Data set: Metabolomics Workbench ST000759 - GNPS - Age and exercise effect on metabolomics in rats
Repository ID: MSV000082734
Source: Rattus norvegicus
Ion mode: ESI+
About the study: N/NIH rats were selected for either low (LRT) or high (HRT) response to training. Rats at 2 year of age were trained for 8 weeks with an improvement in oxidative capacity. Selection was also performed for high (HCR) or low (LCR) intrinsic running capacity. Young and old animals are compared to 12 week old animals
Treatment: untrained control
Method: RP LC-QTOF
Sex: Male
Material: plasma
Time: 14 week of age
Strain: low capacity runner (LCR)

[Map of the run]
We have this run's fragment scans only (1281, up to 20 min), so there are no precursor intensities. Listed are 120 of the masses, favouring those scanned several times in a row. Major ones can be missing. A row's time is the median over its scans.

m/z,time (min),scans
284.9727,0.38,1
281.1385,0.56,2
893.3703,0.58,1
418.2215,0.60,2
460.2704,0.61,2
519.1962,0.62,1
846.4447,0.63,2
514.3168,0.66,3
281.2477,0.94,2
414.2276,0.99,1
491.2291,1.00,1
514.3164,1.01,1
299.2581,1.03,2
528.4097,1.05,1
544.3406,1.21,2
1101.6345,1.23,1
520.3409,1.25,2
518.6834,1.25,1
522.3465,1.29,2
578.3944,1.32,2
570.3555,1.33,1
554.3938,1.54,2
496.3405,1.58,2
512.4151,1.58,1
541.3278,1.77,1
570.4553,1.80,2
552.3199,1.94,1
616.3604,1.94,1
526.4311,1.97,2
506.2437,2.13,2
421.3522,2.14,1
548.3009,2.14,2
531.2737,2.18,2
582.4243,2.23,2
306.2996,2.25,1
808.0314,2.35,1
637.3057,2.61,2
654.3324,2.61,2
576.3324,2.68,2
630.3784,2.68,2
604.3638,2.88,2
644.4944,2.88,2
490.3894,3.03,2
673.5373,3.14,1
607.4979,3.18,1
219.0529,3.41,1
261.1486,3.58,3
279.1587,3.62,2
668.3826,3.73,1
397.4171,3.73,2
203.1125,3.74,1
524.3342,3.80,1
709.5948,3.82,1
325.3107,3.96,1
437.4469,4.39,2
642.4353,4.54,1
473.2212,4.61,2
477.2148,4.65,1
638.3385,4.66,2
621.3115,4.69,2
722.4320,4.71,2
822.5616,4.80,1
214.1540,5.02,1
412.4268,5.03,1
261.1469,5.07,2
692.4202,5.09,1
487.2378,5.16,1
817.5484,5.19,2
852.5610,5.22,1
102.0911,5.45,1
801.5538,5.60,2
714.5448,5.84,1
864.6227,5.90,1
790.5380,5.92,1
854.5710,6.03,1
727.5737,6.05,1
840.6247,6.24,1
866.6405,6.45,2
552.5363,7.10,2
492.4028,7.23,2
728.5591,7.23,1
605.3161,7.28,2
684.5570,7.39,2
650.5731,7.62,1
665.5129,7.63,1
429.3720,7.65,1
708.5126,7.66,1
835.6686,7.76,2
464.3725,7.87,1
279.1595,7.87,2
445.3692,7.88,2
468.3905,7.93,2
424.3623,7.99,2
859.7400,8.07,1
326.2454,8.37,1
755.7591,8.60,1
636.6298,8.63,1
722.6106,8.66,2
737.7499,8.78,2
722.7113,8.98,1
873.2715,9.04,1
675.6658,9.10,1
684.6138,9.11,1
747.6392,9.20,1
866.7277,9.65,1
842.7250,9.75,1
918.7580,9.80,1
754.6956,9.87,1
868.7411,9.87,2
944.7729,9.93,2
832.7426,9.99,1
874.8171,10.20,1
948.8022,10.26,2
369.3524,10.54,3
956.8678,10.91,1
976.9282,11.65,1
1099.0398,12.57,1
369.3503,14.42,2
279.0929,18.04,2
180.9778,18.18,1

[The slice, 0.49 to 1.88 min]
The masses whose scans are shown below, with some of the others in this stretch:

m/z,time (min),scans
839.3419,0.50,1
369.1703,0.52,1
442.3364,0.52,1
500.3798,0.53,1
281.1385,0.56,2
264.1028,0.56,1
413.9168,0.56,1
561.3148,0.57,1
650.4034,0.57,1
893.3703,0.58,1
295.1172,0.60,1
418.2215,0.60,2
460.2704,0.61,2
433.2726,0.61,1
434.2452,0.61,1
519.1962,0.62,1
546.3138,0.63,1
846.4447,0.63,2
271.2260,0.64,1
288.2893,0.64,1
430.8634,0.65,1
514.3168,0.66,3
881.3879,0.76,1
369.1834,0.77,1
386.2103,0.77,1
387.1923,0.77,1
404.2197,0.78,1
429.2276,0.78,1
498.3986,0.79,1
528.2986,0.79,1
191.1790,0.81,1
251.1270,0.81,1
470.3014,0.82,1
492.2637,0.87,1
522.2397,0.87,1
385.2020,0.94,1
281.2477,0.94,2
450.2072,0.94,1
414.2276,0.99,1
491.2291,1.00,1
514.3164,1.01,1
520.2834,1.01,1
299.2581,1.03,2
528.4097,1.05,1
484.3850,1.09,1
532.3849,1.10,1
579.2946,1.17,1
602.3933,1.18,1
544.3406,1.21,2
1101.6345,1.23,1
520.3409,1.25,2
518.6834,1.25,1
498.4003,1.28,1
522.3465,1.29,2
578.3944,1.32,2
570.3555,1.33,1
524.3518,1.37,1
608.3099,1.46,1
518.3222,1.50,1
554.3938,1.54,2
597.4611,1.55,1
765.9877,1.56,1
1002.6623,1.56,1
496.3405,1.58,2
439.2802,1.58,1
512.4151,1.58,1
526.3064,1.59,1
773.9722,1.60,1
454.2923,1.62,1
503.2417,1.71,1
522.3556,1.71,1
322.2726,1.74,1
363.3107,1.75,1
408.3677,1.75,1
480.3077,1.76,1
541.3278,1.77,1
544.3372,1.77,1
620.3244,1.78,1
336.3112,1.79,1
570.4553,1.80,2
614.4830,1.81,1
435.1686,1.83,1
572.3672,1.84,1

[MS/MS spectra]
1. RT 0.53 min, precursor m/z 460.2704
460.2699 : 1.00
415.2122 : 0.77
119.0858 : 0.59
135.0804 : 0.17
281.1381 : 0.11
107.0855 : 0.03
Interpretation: Ion formula probably C26H38NO6+. (p = 0.59).
Peak formulas, by exact mass:
  m/z 119.0858 C9H11+
  m/z 135.0804 C9H11O+
  m/z 281.1381 C15H21O5+
  m/z 415.2122 C24H31O6+ loss of C2H7N
  m/z 460.2699 precursor

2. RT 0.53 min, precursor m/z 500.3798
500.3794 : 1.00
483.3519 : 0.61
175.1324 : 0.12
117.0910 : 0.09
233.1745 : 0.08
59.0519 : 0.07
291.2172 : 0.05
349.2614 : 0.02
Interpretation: Tentatively PPG (8), CC(O)COC(C)COC(C)COC(C)COC(C)COC(C)COC(C)COC(C)CO or a related isomer (C24H50O9, [M+NH4]+). (p = 0.68). Class: Organooxygen compounds.
Chance of each structure for C24H50O9 [M+NH4]+:
  PPG (8), CC(O)COC(C)COC(C)COC(C)COC(C)COC(C)COC(C)COC(C)CO 20%
  CC(O)COC(C)COC(C)COC(C)COCC(C)OCC(C)OCC(C)OCC(C)O 7%
  OCCCOCCCOCCCOCCCOCCCOCCCOCCCOCCCO 6%
  none of these 67%
Peak formulas, by exact mass:
  m/z 117.0910 C6H13O2+
  m/z 175.1324 C9H19O3+
  m/z 233.1745 C12H25O4+
  m/z 483.3519 C24H51O9+ loss of NH3
  m/z 500.3794 precursor

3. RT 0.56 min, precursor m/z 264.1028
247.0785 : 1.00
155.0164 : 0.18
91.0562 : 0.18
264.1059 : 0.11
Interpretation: Candidate ion formulas, none certain: C14H15FNO3+ 0.17.

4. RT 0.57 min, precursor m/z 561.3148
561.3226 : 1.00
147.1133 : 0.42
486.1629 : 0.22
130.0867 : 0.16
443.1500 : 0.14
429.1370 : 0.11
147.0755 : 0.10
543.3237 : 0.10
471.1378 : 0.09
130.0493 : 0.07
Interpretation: By mass alone: 147.0755 C5H11N2O3+.

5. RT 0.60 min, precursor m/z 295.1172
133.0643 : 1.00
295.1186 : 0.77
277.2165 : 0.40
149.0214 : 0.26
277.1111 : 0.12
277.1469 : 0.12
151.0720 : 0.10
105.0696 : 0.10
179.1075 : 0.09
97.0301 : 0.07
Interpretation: Neutral losses: C6H10O5 to 133.0643. By mass alone: 105.0696 C8H9+.

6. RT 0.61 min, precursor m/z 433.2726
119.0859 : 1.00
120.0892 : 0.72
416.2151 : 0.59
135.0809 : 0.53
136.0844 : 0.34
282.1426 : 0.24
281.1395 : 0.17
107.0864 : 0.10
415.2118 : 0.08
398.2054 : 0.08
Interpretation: By mass alone: 119.0859 C9H11+, 107.0864 C8H11+.

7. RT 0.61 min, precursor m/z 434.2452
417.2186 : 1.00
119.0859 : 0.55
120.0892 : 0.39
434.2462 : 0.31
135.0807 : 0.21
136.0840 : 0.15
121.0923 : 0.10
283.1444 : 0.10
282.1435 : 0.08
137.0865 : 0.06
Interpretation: Ion formula probably C26H32N3O3+. A better scan would help confirm this. (p = 0.71).
Peak formulas, by exact mass:
  m/z 119.0859 C9H11+
  m/z 135.0807 C9H11O+
  m/z 283.1444 C17H19N2O2+
  m/z 417.2186 C26H29N2O3+ loss of NH3
  m/z 434.2462 precursor

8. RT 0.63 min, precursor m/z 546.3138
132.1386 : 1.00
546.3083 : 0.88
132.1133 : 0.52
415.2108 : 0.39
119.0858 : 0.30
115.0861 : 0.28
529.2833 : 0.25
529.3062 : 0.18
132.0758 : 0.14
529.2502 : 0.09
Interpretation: By mass alone: 132.1386 C7H18NO+, 132.1133 C5H14N3O+, 119.0858 C9H11+, 115.0861 C5H11N2O+.

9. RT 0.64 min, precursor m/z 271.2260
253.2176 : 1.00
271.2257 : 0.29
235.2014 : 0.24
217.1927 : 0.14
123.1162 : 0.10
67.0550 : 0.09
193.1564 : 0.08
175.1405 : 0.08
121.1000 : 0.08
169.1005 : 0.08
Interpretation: Ion C16H31O3+, likely [M+H]+ of C16H30O3; structure open. (p = 0.75).
Chance of each structure for C16H30O3 [M+H]+:
  8-Oxohexadecanoic acid, CCCCCCCCC(=O)CCCCCCC(=O)O 16%
  3-dodecyl-5-hydroxyoxolan-2-one, CCCCCCCCCCCCC1CC(O)OC1=O 3%
  3-oxopalmitic acid, CCCCCCCCCCCCCC(=O)CC(=O)O 3%
  none of these 78%
Peak formulas, by exact mass:
  m/z 67.0550 C5H7+
  m/z 123.1162 C9H15+
  m/z 253.2176 C16H29O2+ loss of H2O
  m/z 271.2257 precursor

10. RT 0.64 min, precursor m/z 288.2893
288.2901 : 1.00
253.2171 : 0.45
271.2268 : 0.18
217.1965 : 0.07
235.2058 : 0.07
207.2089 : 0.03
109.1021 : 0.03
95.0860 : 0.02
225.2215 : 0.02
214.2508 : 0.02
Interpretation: No annotation.

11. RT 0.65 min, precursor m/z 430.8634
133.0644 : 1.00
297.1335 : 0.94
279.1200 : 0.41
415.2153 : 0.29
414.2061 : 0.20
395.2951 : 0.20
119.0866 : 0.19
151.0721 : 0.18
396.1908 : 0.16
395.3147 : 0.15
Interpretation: By mass alone: 119.0866 C9H11+.

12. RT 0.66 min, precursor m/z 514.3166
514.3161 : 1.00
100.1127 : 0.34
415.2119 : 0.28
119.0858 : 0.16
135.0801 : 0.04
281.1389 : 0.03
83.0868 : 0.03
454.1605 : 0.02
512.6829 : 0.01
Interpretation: Candidate ion formulas, none certain: C30H44NO6+ 0.49. By mass alone: 119.0858 C9H11+, 100.1127 C6H14N+, 83.0868 C6H11+.

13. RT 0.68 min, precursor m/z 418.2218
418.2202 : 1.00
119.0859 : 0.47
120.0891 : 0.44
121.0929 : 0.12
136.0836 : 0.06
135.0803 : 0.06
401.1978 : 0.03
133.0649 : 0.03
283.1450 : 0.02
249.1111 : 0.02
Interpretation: Ion formula probably C23H32NO6+. The call may need more than this one scan.

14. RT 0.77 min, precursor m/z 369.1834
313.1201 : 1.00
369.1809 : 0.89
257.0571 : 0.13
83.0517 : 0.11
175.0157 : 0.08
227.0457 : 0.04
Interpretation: Ion formula probably C21H25N2O4+. (p = 0.73).
Peak formulas, by exact mass:
  m/z 257.0571 C13H9N2O4+
  m/z 313.1201 C17H17N2O4+ loss of C4H8
  m/z 369.1809 precursor

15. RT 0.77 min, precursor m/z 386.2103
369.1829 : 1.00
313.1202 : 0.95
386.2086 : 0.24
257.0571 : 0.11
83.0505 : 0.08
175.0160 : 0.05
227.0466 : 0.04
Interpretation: Ion formula probably C19H33NO5P+. (p = 0.57).
Peak formulas, by exact mass:
  m/z 83.0505 C5H7O+
  m/z 175.0160 C6H8O4P+
  m/z 257.0571 C11H14O5P+
  m/z 313.1202 C15H22O5P+ loss of C4H11N
  m/z 369.1829 C19H30O5P+ loss of NH3
  m/z 386.2086 precursor

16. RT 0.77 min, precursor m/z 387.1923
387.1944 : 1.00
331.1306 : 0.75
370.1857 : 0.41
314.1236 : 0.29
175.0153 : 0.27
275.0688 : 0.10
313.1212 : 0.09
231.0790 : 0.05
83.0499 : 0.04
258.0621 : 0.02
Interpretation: Ion formula probably C21H27N2O5+. Another ion of the same compound would help confirm this. (p = 0.65).
Peak formulas, by exact mass:
  m/z 83.0499 C5H7O+
  m/z 331.1306 C17H19N2O5+ loss of C4H8
  m/z 387.1944 precursor

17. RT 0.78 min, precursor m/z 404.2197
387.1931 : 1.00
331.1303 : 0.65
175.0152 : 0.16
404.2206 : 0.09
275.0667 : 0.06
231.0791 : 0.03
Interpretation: Likely metal adduct ion. (p = 0.57)

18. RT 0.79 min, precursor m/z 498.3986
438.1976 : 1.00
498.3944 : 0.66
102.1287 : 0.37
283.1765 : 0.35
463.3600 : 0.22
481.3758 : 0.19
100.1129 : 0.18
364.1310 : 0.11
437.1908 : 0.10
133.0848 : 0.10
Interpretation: Ion formula probably C25H56NO8+. The call may need more than this one scan. (p = 0.51).
Peak formulas, by exact mass:
  m/z 133.0848 C6H13O3+
  m/z 283.1765 C12H27O7+
  m/z 463.3600 C25H51O7+ loss of H2O + NH3
  m/z 481.3758 C25H53O8+ loss of NH3

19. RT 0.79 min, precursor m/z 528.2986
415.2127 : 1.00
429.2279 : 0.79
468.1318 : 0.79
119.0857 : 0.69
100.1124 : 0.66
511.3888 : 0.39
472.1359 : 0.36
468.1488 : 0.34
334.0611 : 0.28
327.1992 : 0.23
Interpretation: By mass alone: 119.0857 C9H11+, 100.1124 C6H14N+.

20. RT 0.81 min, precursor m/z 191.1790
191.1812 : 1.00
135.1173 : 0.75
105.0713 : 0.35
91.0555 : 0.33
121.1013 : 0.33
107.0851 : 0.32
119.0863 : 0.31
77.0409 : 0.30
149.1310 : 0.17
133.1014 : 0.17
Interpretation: Ion formula C14H23+; adduct and structure open. A better scan would help confirm this. (p = 0.92).
Peak formulas, by exact mass:
  m/z 91.0555 C7H7+
  m/z 107.0851 C8H11+ loss of C6H12
  m/z 119.0863 C9H11+ loss of C5H12
  m/z 121.1013 C9H13+ loss of C5H10
  m/z 133.1014 C10H13+ loss of C4H10
  m/z 135.1173 C10H15+ loss of C4H8
  m/z 191.1812 precursor

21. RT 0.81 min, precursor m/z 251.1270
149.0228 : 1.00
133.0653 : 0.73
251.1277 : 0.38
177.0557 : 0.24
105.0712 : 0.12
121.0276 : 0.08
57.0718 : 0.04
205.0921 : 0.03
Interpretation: Ion C14H19O4+, likely [M+H]+ of C14H18O4; structure open. (p = 0.78). Class: Benzene and substituted derivatives.
Peak formulas, by exact mass:
  m/z 105.0712 C8H9+
  m/z 121.0276 C7H5O2+
  m/z 133.0653 C9H9O+
  m/z 149.0228 C8H5O3+
  m/z 177.0557 C10H9O3+ loss of C4H10O
  m/z 251.1277 precursor

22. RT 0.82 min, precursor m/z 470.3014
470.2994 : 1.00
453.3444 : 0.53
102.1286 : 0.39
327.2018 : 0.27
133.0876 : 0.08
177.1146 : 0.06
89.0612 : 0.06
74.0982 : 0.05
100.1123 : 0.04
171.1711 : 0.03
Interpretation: By mass alone: 102.1286 C6H16N+, 100.1123 C6H14N+.

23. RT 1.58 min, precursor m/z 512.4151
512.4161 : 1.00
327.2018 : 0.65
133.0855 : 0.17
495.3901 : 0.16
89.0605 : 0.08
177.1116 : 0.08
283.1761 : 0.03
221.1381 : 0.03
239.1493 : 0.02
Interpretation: Ion C26H58NO8+, likely [M+NH4]+ of C26H54O8; structure open. (p = 0.97). Class: Organooxygen compounds.
Chance of each structure for C26H54O8 [M+NH4]+:
  Dodecylheptaglycol, CCCCCCCCCCCCOCCOCCOCCOCCOCCOCCOCCO 14%
  CCCCCCCCCCC(C)OCCOCCOCCOCCOCCOCCOCCO (in silico) 7%
  CCCCCCCC(CCCC)OCCOCCOCCOCCOCCOCCOCCO 6%
  none of these 73%
Peak formulas, by exact mass:
  m/z 89.0605 C4H9O2+
  m/z 133.0855 C6H13O3+
  m/z 177.1116 C8H17O4+
  m/z 327.2018 C14H31O8+
  m/z 495.3901 C26H55O8+ loss of NH3
  m/z 512.4161 precursor

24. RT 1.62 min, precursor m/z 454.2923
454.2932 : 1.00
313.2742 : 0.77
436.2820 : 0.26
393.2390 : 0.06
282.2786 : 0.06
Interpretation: Fragments are those of a lysophosphatidylethanolamine. Mass fits LPE 16:0, C21H44NO7P, as [M+H]+.
Peak formulas, by exact mass:
  m/z 282.2786 C18H36NO+
  m/z 313.2742 C19H37O3+
  m/z 393.2390 C19H38O6P+ loss of C2H7NO
  m/z 436.2820 C21H43NO6P+ loss of H2O
  m/z 454.2932 precursor

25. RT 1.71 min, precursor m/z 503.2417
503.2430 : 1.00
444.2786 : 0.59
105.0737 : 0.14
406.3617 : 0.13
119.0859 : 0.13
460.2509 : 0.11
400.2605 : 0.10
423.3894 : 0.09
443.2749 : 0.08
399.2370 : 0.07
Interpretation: By mass alone: 119.0859 C9H11+.

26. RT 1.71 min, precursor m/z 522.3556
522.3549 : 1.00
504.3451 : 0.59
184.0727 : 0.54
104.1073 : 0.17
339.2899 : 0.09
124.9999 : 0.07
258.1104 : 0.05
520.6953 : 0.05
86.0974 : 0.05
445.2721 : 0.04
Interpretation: Level 3: LPC 18:1 | C26H52NO7P | [M+H]+.
Peak formulas, by exact mass:
  m/z 86.0974 C5H12N+
  m/z 104.1073 C5H14NO+
  m/z 124.9999 C2H6O4P+
  m/z 184.0727 C5H15NO4P+
  m/z 258.1104 C8H21NO6P+
  m/z 339.2899 C21H39O3+
  m/z 445.2721 C23H42O6P+
  m/z 504.3451 C26H51NO6P+ loss of H2O
  m/z 522.3549 precursor

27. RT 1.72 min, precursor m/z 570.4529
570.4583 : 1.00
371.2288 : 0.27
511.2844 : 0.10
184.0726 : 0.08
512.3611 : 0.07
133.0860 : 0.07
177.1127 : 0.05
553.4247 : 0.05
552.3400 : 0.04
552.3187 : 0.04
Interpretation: Neutral losses: NH3 to 553.4247.

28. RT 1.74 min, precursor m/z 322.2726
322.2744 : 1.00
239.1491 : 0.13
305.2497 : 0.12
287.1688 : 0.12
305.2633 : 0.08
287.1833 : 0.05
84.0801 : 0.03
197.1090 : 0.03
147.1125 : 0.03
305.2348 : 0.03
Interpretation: Ion formula probably C20H36NO2+.

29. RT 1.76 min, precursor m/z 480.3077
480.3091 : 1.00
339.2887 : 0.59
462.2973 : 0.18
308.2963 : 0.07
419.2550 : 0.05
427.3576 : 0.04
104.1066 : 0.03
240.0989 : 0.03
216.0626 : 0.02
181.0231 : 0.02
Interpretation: Fragments are those of a lysophosphatidylethanolamine. Mass fits LPE 18:1, C23H46NO7P, as [M+H]+. The chain is known only by its carbons and double bonds.
Peak formulas, by exact mass:
  m/z 240.0989 C8H19NO5P+
  m/z 308.2963 C20H38NO+
  m/z 339.2887 C21H39O3+
  m/z 419.2550 C21H40O6P+ loss of C2H7NO
  m/z 462.2973 C23H45NO6P+ loss of H2O
  m/z 480.3091 precursor

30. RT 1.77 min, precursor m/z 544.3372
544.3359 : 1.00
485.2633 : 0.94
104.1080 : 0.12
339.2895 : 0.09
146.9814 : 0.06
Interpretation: Appears at about the same time as scan 26, and the two masses fit one molecule, C26H52NO7P, as [M+H]+ there and [M+Na]+ here. The ion is then C26H52NNaO7P+.
Peak formulas, by exact mass:
  m/z 104.1080 C5H14NO+
  m/z 146.9814 C2H5NaO4P+
  m/z 485.2633 C23H43NaO7P+ loss of C3H9N
  m/z 544.3359 precursor

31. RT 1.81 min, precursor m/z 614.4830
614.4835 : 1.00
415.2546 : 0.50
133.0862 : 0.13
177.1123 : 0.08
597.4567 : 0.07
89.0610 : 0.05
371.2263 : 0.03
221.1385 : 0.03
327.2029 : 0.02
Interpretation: Ion C31H68NO10+, likely [M+NH4]+ of C31H64O10; structure open. (p = 0.85).
Chance of each structure for C31H64O10 [M+NH4]+:
  CCCCCCCCCCCCCOCCOCCOCCOCCOCCOCCOCCOCCOCCO 5%
  CCCCCCCC(CCCCC)OCCOCCOCCOCCOCCOCCOCCOCCOCCO 5%
  CCCCCCCCCCCC(C)OCCOCCOCCOCCOCCOCCOCCOCCOCCO (in silico) 3%
  none of these 87%
Peak formulas, by exact mass:
  m/z 89.0610 C4H9O2+
  m/z 133.0862 C6H13O3+
  m/z 177.1123 C8H17O4+
  m/z 221.1385 C10H21O5+
  m/z 327.2029 C14H31O8+
  m/z 371.2263 C16H35O9+
  m/z 415.2546 C18H39O10+
  m/z 597.4567 C31H65O10+ loss of NH3
  m/z 614.4835 precursor

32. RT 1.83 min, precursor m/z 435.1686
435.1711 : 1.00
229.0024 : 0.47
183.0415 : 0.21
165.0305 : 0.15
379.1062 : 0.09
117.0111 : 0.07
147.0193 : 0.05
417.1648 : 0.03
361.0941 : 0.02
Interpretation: Ion C19H33O7P2+, likely [M+H]+ of C19H32O7P2; structure open. (p = 0.95). Class: Benzene and substituted derivatives.
Chance of each structure for C19H32O7P2 [M+H]+:
  CC(C)(C)c1ccc(OP2OCC(CO)(COP(O)O)CO2)c(C(C)(C)C)c1 (in silico) 20%
  none of these 80%
Peak formulas, by exact mass:
  m/z 165.0305 C5H10O4P+
  m/z 229.0024 C5H11O6P2+
  m/z 379.1062 C15H25O7P2+ loss of C4H8
  m/z 435.1711 precursor

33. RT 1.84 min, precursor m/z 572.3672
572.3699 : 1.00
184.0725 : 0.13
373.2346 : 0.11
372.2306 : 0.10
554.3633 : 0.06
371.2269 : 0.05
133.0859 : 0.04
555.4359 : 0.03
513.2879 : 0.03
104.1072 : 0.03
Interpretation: Ion C30H55NO7P+, likely [M+H]+ of C30H54NO7P; structure open. (p = 0.81). Class: Glycerophospholipids.
Peak formulas, by exact mass:
  m/z 104.1072 C5H14NO+
  m/z 184.0725 C5H15NO4P+
  m/z 372.2306 C19H35NO4P+
  m/z 373.2346 C16H38O7P+
  m/z 554.3633 C30H53NO6P+ loss of H2O
  m/z 572.3699 precursor

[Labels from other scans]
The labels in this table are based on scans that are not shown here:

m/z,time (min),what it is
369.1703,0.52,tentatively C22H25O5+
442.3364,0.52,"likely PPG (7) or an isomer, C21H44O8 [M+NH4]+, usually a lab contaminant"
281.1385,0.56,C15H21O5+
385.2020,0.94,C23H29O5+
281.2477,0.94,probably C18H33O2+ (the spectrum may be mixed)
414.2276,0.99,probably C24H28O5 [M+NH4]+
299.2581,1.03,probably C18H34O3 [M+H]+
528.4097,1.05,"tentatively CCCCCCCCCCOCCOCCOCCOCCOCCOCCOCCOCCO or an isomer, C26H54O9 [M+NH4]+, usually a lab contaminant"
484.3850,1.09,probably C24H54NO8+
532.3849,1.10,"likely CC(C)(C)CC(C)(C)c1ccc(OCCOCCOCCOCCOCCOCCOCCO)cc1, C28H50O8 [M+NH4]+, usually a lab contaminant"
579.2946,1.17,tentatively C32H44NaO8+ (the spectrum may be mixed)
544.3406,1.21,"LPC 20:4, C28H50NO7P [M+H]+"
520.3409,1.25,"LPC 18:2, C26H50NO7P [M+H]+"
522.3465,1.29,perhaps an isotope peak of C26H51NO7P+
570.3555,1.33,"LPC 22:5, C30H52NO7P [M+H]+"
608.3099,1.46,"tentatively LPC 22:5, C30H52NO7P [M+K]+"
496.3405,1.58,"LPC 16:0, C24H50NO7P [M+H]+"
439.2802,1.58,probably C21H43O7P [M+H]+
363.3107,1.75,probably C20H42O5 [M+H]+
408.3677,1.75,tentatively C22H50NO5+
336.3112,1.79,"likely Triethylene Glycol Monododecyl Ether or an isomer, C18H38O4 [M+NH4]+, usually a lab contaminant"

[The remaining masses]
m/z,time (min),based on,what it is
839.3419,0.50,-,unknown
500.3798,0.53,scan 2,"tentatively PPG (8) or an isomer, C24H50O9 [M+NH4]+, usually a lab contaminant"
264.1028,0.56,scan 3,unknown
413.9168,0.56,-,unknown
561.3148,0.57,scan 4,unknown
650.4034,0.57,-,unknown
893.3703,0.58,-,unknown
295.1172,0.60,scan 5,unknown
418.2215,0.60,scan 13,tentatively C23H32NO6+
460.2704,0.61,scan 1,tentatively C26H38NO6+
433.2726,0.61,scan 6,unknown
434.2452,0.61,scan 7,tentatively C26H32N3O3+
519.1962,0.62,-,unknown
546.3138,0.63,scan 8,unknown
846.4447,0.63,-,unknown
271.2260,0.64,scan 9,probably C16H30O3 [M+H]+
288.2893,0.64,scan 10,unknown
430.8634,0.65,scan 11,unknown
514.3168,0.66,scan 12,unknown
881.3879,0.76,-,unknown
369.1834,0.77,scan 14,tentatively C21H25N2O4+
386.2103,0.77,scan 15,tentatively C19H33NO5P+
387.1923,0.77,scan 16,tentatively C21H27N2O5+
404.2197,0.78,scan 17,probably a metal adduct ion
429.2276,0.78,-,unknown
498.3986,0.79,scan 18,tentatively C25H56NO8+
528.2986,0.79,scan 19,unknown
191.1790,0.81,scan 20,probably C14H23+
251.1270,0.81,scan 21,probably C14H18O4 [M+H]+
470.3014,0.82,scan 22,unknown
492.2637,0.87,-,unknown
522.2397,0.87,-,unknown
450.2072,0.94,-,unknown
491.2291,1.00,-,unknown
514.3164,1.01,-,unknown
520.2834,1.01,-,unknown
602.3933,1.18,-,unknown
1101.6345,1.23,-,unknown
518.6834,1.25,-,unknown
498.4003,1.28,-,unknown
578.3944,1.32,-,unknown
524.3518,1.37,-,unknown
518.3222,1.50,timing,probably [M+Na]+ of the molecule that gives 496.3405 (LPC 16:0)
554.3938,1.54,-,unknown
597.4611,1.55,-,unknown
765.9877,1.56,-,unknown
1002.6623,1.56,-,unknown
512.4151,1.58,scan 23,probably C26H54O8 [M+NH4]+
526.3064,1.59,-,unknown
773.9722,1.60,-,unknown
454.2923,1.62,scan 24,"LPE 16:0, C21H44NO7P [M+H]+"
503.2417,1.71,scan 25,unknown
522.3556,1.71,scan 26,"LPC 18:1, C26H52NO7P [M+H]+"
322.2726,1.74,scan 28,tentatively C20H36NO2+
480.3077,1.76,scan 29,"LPE 18:1, C23H46NO7P [M+H]+"
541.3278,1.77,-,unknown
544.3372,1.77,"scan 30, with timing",probably [M+Na]+ of the molecule that gives 522.3556 (LPC 18:1)
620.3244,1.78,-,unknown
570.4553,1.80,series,"probably an ethoxylated polymer, one of a series with steps of C2H4O"
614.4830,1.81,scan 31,"probably C31H64O10 [M+NH4]+, in a PEG-type series, so probably a contaminant"
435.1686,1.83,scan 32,probably C19H32O7P2 [M+H]+
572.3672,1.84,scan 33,probably C30H54NO7P [M+H]+

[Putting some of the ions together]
- At 1.58 min, 2 masses probably come from one molecule, LPC 16:0 (C24H50NO7P): 496.3405 [M+H]+ and 518.3222 [M+Na]+.
- At 1.71 min, 2 masses probably come from one molecule, LPC 18:1 (C26H52NO7P): 522.3556 [M+H]+ and 544.3372 [M+Na]+.